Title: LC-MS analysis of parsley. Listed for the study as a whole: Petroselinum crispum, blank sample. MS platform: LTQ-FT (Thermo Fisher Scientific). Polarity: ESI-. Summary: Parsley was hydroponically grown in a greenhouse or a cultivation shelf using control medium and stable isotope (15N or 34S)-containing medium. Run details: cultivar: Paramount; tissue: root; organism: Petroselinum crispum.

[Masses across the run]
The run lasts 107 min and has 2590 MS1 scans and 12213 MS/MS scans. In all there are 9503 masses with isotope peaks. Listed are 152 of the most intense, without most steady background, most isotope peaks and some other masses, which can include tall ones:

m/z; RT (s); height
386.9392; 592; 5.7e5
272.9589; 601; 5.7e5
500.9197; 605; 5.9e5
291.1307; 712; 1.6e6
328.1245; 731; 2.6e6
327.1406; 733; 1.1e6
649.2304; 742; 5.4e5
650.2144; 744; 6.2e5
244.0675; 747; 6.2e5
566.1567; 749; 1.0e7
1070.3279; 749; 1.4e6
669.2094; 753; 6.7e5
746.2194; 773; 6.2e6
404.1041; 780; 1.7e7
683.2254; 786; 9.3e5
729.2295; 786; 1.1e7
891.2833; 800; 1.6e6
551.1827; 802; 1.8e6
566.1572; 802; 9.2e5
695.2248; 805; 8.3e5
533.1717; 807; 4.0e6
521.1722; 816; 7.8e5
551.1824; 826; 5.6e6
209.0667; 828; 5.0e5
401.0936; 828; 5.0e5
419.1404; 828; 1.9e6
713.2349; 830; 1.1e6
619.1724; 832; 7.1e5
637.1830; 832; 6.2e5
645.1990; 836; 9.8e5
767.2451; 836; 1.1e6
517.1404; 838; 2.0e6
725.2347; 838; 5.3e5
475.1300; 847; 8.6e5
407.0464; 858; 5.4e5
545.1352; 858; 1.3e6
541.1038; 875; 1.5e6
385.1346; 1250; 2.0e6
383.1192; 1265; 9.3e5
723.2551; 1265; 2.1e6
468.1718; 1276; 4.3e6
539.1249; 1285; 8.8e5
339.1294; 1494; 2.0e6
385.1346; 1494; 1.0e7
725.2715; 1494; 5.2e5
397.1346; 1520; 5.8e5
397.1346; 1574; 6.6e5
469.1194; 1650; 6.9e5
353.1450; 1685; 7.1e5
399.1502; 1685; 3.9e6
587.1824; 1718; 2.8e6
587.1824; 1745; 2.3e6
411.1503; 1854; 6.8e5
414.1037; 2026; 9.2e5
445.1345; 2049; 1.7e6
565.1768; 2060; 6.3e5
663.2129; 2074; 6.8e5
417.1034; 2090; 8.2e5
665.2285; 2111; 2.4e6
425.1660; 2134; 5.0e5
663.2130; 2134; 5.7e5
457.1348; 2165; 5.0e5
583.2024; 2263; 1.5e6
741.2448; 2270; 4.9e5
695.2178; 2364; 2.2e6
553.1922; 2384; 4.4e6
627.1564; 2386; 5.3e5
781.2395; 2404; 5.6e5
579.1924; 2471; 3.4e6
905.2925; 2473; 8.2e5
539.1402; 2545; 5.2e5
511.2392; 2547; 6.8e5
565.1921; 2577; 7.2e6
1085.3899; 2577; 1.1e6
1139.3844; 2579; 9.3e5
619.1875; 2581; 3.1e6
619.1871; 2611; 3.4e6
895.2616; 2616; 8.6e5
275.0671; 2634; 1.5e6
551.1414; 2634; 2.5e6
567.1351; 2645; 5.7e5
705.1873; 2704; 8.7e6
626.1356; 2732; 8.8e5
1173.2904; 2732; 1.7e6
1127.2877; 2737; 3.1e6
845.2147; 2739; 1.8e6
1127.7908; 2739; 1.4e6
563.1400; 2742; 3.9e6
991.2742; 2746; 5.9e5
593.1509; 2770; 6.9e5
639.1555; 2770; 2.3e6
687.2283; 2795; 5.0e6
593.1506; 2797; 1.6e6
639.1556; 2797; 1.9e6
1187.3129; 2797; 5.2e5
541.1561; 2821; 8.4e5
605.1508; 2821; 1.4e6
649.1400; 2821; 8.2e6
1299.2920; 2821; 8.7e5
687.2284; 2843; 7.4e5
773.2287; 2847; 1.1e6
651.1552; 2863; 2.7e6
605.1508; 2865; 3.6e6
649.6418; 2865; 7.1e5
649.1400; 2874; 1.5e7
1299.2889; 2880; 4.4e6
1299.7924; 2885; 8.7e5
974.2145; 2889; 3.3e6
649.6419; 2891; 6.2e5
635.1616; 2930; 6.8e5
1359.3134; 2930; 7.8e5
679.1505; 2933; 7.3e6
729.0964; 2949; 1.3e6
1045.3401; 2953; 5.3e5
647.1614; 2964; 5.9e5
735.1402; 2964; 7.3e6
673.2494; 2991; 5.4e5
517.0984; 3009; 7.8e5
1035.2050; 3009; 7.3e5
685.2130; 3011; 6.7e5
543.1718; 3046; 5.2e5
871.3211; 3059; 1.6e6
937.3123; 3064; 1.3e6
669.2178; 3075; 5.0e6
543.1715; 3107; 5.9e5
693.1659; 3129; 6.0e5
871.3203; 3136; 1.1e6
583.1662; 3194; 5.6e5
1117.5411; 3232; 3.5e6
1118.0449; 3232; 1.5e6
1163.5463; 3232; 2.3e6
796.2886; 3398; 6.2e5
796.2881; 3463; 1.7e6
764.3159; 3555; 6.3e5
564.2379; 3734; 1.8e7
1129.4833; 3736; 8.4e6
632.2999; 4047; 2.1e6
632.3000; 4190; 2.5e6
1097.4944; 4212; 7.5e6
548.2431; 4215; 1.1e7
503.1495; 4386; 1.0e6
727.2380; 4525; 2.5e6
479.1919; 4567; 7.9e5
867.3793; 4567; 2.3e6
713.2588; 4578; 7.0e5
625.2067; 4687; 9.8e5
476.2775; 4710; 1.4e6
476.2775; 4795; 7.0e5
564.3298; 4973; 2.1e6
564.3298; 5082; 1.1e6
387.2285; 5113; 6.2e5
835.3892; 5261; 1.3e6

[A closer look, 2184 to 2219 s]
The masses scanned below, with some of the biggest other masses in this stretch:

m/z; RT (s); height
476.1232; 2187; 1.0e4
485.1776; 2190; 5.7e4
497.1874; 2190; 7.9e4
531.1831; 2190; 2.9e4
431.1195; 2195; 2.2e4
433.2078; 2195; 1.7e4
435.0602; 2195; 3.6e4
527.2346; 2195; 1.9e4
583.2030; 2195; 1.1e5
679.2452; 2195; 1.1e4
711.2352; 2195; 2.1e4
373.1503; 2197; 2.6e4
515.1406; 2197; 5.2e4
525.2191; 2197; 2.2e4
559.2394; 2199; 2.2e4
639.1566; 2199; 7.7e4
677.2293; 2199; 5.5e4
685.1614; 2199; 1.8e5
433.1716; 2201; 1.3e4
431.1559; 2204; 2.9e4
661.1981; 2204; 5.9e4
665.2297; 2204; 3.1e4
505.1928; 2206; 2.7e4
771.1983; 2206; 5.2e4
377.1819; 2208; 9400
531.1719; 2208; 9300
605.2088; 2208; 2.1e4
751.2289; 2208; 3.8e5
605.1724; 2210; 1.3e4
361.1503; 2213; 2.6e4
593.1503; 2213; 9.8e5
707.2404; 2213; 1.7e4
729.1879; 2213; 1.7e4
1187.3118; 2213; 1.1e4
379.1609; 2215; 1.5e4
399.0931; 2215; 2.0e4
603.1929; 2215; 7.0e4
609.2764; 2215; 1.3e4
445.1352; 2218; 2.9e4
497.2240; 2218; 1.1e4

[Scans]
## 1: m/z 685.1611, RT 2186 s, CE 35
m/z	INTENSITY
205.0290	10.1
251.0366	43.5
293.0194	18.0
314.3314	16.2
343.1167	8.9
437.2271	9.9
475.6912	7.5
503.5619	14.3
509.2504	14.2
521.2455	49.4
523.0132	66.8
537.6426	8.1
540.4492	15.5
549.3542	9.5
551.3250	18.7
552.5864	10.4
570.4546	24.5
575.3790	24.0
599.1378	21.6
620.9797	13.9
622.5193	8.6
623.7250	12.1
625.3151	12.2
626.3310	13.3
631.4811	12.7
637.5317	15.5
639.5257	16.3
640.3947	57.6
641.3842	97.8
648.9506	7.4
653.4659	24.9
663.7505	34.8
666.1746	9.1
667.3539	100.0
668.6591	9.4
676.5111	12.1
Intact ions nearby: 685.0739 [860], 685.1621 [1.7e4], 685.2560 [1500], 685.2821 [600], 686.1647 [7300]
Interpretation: Best ion formula, uncertain: C29H33O19-. This scan alone may not settle the call. Much of the strong signal is not assigned to this ion.

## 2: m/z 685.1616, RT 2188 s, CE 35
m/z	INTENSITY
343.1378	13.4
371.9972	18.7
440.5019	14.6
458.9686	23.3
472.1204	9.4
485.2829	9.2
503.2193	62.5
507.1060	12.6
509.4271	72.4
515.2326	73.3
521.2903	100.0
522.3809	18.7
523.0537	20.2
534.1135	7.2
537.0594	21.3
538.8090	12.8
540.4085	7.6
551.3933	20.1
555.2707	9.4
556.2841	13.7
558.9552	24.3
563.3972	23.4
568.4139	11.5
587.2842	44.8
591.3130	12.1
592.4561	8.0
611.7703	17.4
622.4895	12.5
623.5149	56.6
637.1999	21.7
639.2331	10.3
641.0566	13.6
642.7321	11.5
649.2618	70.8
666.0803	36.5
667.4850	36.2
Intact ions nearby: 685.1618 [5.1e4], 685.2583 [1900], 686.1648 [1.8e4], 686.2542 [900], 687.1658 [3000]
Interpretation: Best ion formula, uncertain: C29H33O19-. Much of the strong signal is not assigned to this ion.

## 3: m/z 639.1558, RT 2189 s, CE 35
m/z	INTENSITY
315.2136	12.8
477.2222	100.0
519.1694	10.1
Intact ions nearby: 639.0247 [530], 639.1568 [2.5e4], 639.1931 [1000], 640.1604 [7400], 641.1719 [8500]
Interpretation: Best ion formula, uncertain: C28H31O17-. Another ion of the same compound would help confirm this. Much of the strong signal is not assigned to this ion.

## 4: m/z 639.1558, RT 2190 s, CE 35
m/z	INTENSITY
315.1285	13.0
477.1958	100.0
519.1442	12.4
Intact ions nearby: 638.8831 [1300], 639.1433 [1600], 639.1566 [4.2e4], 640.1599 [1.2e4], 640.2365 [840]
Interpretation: Best ion formula, uncertain: C28H31O17-. Another ion of the same compound would help confirm this. Much of the strong signal is not assigned to this ion.

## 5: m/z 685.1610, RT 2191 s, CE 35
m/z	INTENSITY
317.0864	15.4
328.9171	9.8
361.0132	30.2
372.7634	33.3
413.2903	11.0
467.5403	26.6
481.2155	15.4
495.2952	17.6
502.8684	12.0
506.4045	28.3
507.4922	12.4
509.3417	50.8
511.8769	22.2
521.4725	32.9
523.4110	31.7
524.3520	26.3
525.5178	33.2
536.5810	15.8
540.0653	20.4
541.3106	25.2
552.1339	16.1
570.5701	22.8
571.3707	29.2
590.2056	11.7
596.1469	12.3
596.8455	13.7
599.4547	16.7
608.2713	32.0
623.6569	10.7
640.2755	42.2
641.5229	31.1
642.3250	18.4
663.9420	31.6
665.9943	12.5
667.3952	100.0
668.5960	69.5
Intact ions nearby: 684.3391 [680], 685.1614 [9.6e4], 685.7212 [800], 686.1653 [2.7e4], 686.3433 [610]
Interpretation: Best ion formula, uncertain: C29H33O19-. Much of the strong signal is not assigned to this ion.

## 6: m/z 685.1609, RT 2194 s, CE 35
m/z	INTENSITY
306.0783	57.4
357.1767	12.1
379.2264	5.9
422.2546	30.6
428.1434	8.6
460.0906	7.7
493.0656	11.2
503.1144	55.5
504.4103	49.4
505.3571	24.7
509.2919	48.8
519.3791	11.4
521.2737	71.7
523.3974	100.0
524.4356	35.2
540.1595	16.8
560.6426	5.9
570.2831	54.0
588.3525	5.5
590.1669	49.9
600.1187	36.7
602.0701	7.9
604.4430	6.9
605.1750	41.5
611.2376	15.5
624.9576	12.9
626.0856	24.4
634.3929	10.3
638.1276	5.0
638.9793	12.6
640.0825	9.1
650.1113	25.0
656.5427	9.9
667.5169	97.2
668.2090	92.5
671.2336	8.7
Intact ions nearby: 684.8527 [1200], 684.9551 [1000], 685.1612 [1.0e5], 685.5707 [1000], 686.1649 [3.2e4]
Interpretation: Best ion formula, uncertain: C29H33O19-. This scan alone may not settle the call. Much of the strong signal is not assigned to this ion.

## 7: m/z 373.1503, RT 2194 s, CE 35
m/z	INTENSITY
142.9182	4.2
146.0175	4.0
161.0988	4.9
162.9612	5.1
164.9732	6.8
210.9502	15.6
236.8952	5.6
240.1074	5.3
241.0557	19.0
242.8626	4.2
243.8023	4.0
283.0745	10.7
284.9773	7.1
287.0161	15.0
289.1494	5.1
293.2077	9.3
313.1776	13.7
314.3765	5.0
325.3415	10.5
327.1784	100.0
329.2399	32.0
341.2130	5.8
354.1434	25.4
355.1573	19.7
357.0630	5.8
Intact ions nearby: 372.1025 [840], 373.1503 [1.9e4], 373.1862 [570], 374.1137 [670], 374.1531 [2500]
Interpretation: Best ion formula, uncertain: C17H25O9-. Much of the strong signal is not assigned to this ion.

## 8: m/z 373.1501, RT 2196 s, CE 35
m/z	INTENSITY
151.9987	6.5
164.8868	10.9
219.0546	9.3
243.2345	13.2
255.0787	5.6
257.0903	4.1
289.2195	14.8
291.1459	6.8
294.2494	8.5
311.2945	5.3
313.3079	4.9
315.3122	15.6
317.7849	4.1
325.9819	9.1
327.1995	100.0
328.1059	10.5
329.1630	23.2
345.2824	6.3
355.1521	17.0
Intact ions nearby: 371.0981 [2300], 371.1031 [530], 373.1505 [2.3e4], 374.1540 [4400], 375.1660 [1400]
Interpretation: Best ion formula, uncertain: C17H25O9-. This scan alone may not settle the call. Much of the strong signal is not assigned to this ion.

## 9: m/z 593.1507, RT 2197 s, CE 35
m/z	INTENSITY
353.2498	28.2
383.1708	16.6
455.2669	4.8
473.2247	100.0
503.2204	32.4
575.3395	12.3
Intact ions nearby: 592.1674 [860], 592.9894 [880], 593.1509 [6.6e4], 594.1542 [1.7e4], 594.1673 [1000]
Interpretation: Best ion formula, uncertain: C27H29O15-. Much of the strong signal is not assigned to this ion.

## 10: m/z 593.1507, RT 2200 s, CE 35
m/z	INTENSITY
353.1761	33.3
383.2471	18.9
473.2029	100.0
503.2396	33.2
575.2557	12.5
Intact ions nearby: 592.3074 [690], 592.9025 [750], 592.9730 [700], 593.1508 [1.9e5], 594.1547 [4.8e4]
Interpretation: Best ion formula, uncertain: C27H29O15-. This scan alone may not settle the call. Much of the strong signal is not assigned to this ion.

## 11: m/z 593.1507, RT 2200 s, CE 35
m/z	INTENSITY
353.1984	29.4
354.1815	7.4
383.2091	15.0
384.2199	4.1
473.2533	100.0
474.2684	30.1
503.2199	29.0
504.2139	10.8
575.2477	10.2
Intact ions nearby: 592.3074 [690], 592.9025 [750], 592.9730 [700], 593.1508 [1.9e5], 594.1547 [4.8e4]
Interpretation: Best ion formula, uncertain: C27H29O15-. This scan alone may not settle the call. Much of the strong signal is not assigned to this ion.

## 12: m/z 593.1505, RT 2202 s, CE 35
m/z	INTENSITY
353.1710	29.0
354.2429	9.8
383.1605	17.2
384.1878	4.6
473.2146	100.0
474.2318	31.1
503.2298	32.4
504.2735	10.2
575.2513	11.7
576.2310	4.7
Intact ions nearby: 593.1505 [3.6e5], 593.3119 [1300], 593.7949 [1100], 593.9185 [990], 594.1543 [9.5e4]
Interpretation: Best ion formula, uncertain: C27H29O15-. This scan alone may not settle the call. Much of the strong signal is not assigned to this ion.

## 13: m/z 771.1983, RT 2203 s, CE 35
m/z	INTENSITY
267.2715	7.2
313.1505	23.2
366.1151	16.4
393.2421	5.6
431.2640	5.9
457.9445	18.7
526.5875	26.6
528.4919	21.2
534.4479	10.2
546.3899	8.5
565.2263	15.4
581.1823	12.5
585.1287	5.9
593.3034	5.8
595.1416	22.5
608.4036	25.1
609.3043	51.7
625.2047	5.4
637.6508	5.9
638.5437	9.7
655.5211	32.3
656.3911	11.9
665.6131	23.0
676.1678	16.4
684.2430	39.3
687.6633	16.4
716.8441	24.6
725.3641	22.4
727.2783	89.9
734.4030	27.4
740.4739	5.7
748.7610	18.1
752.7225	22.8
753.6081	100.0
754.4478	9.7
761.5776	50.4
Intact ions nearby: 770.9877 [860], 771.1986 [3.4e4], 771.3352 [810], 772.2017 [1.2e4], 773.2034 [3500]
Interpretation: Best ion formula, uncertain: C33H39O21-. Much of the strong signal is not assigned to this ion.

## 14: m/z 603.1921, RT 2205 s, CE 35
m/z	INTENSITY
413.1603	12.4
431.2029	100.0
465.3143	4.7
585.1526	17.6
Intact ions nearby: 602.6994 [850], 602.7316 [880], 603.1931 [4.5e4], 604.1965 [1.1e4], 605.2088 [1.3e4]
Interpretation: Ranked ion formulas (unconfirmed): C20H36N4O15P- 0.73. If right, neutral C20H37N4O15P, [M-H]-. If C20H36N4O15P-: assigned ions: 431.2029 C19H31N2O9-, 413.1603 C17H26N4O6P-.

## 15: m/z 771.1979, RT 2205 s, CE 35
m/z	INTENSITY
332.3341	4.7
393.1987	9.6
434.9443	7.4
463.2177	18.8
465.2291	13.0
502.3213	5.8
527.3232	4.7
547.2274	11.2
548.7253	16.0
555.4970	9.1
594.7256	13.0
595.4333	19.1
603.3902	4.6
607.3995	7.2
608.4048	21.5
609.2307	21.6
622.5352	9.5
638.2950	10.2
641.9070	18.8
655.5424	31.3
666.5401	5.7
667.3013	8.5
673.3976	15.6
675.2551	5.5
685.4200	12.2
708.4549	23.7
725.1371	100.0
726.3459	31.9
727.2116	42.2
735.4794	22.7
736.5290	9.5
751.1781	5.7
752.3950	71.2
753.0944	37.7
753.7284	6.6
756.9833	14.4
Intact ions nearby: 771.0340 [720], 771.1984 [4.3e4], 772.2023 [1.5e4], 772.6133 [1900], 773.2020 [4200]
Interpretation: Best ion formula, uncertain: C33H39O21-. Much of the strong signal is not assigned to this ion.

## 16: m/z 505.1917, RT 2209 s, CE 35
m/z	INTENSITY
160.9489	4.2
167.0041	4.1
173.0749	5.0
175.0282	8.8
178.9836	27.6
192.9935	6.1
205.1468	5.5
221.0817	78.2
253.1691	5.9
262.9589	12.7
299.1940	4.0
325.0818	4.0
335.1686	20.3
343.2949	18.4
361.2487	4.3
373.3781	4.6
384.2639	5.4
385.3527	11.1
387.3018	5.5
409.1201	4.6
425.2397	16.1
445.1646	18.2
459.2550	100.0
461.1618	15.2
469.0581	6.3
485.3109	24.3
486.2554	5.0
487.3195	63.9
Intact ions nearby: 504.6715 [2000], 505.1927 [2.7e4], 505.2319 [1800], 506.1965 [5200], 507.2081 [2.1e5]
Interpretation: Best ion formula, uncertain: C22H33O13-. Much of the strong signal is not assigned to this ion.

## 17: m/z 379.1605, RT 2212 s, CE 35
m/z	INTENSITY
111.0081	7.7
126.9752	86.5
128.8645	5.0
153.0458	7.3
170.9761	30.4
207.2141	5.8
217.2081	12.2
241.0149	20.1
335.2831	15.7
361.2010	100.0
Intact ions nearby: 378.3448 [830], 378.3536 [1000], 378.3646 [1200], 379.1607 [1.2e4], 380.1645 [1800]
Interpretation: Best ion formula, uncertain: C16H27O10-. Much of the strong signal is not assigned to this ion.

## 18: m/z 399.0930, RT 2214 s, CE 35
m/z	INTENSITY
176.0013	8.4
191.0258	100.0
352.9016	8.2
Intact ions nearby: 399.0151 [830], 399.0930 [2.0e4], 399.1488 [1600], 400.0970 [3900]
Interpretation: Best ion formula, uncertain: C17H19O11-. This scan alone may not settle the call. Much of the strong signal is not assigned to this ion.

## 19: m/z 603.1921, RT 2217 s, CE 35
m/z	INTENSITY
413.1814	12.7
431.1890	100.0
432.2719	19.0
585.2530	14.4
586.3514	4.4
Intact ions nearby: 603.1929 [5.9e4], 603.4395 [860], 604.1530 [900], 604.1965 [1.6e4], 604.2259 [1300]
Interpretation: Best ion formula, uncertain: C26H35O16-. This scan alone may not settle the call.

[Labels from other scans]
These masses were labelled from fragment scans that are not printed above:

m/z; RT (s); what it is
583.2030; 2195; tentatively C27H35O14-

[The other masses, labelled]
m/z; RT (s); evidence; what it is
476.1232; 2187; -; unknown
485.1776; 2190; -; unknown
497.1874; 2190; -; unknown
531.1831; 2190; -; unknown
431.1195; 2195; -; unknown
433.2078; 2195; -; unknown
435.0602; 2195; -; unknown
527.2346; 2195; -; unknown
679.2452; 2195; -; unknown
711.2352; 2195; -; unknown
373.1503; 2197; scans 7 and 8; tentatively C17H25O9- (the spectrum may be mixed)
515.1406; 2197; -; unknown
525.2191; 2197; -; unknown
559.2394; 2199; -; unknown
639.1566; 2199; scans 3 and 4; tentatively C28H31O17- (the spectrum may be mixed)
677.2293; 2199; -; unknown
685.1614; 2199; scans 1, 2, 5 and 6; tentatively C29H33O19- (the spectrum may be mixed)
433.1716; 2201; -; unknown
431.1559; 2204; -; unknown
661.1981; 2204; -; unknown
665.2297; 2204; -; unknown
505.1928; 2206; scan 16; tentatively C22H33O13- (the spectrum may be mixed)
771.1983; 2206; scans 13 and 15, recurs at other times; tentatively C33H39O21- (the spectrum may be mixed) (perhaps background, or a peak's tail)
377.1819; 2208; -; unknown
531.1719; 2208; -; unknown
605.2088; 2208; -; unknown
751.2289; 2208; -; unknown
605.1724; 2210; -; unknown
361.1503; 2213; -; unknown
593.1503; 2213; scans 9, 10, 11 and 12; tentatively C27H29O15- (the spectrum may be mixed)
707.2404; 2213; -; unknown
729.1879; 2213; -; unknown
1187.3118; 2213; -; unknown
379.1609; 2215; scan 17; tentatively C16H27O10- (the spectrum may be mixed)
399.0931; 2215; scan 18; tentatively C17H19O11- (the spectrum may be mixed)
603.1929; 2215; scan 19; tentatively C26H35O16-
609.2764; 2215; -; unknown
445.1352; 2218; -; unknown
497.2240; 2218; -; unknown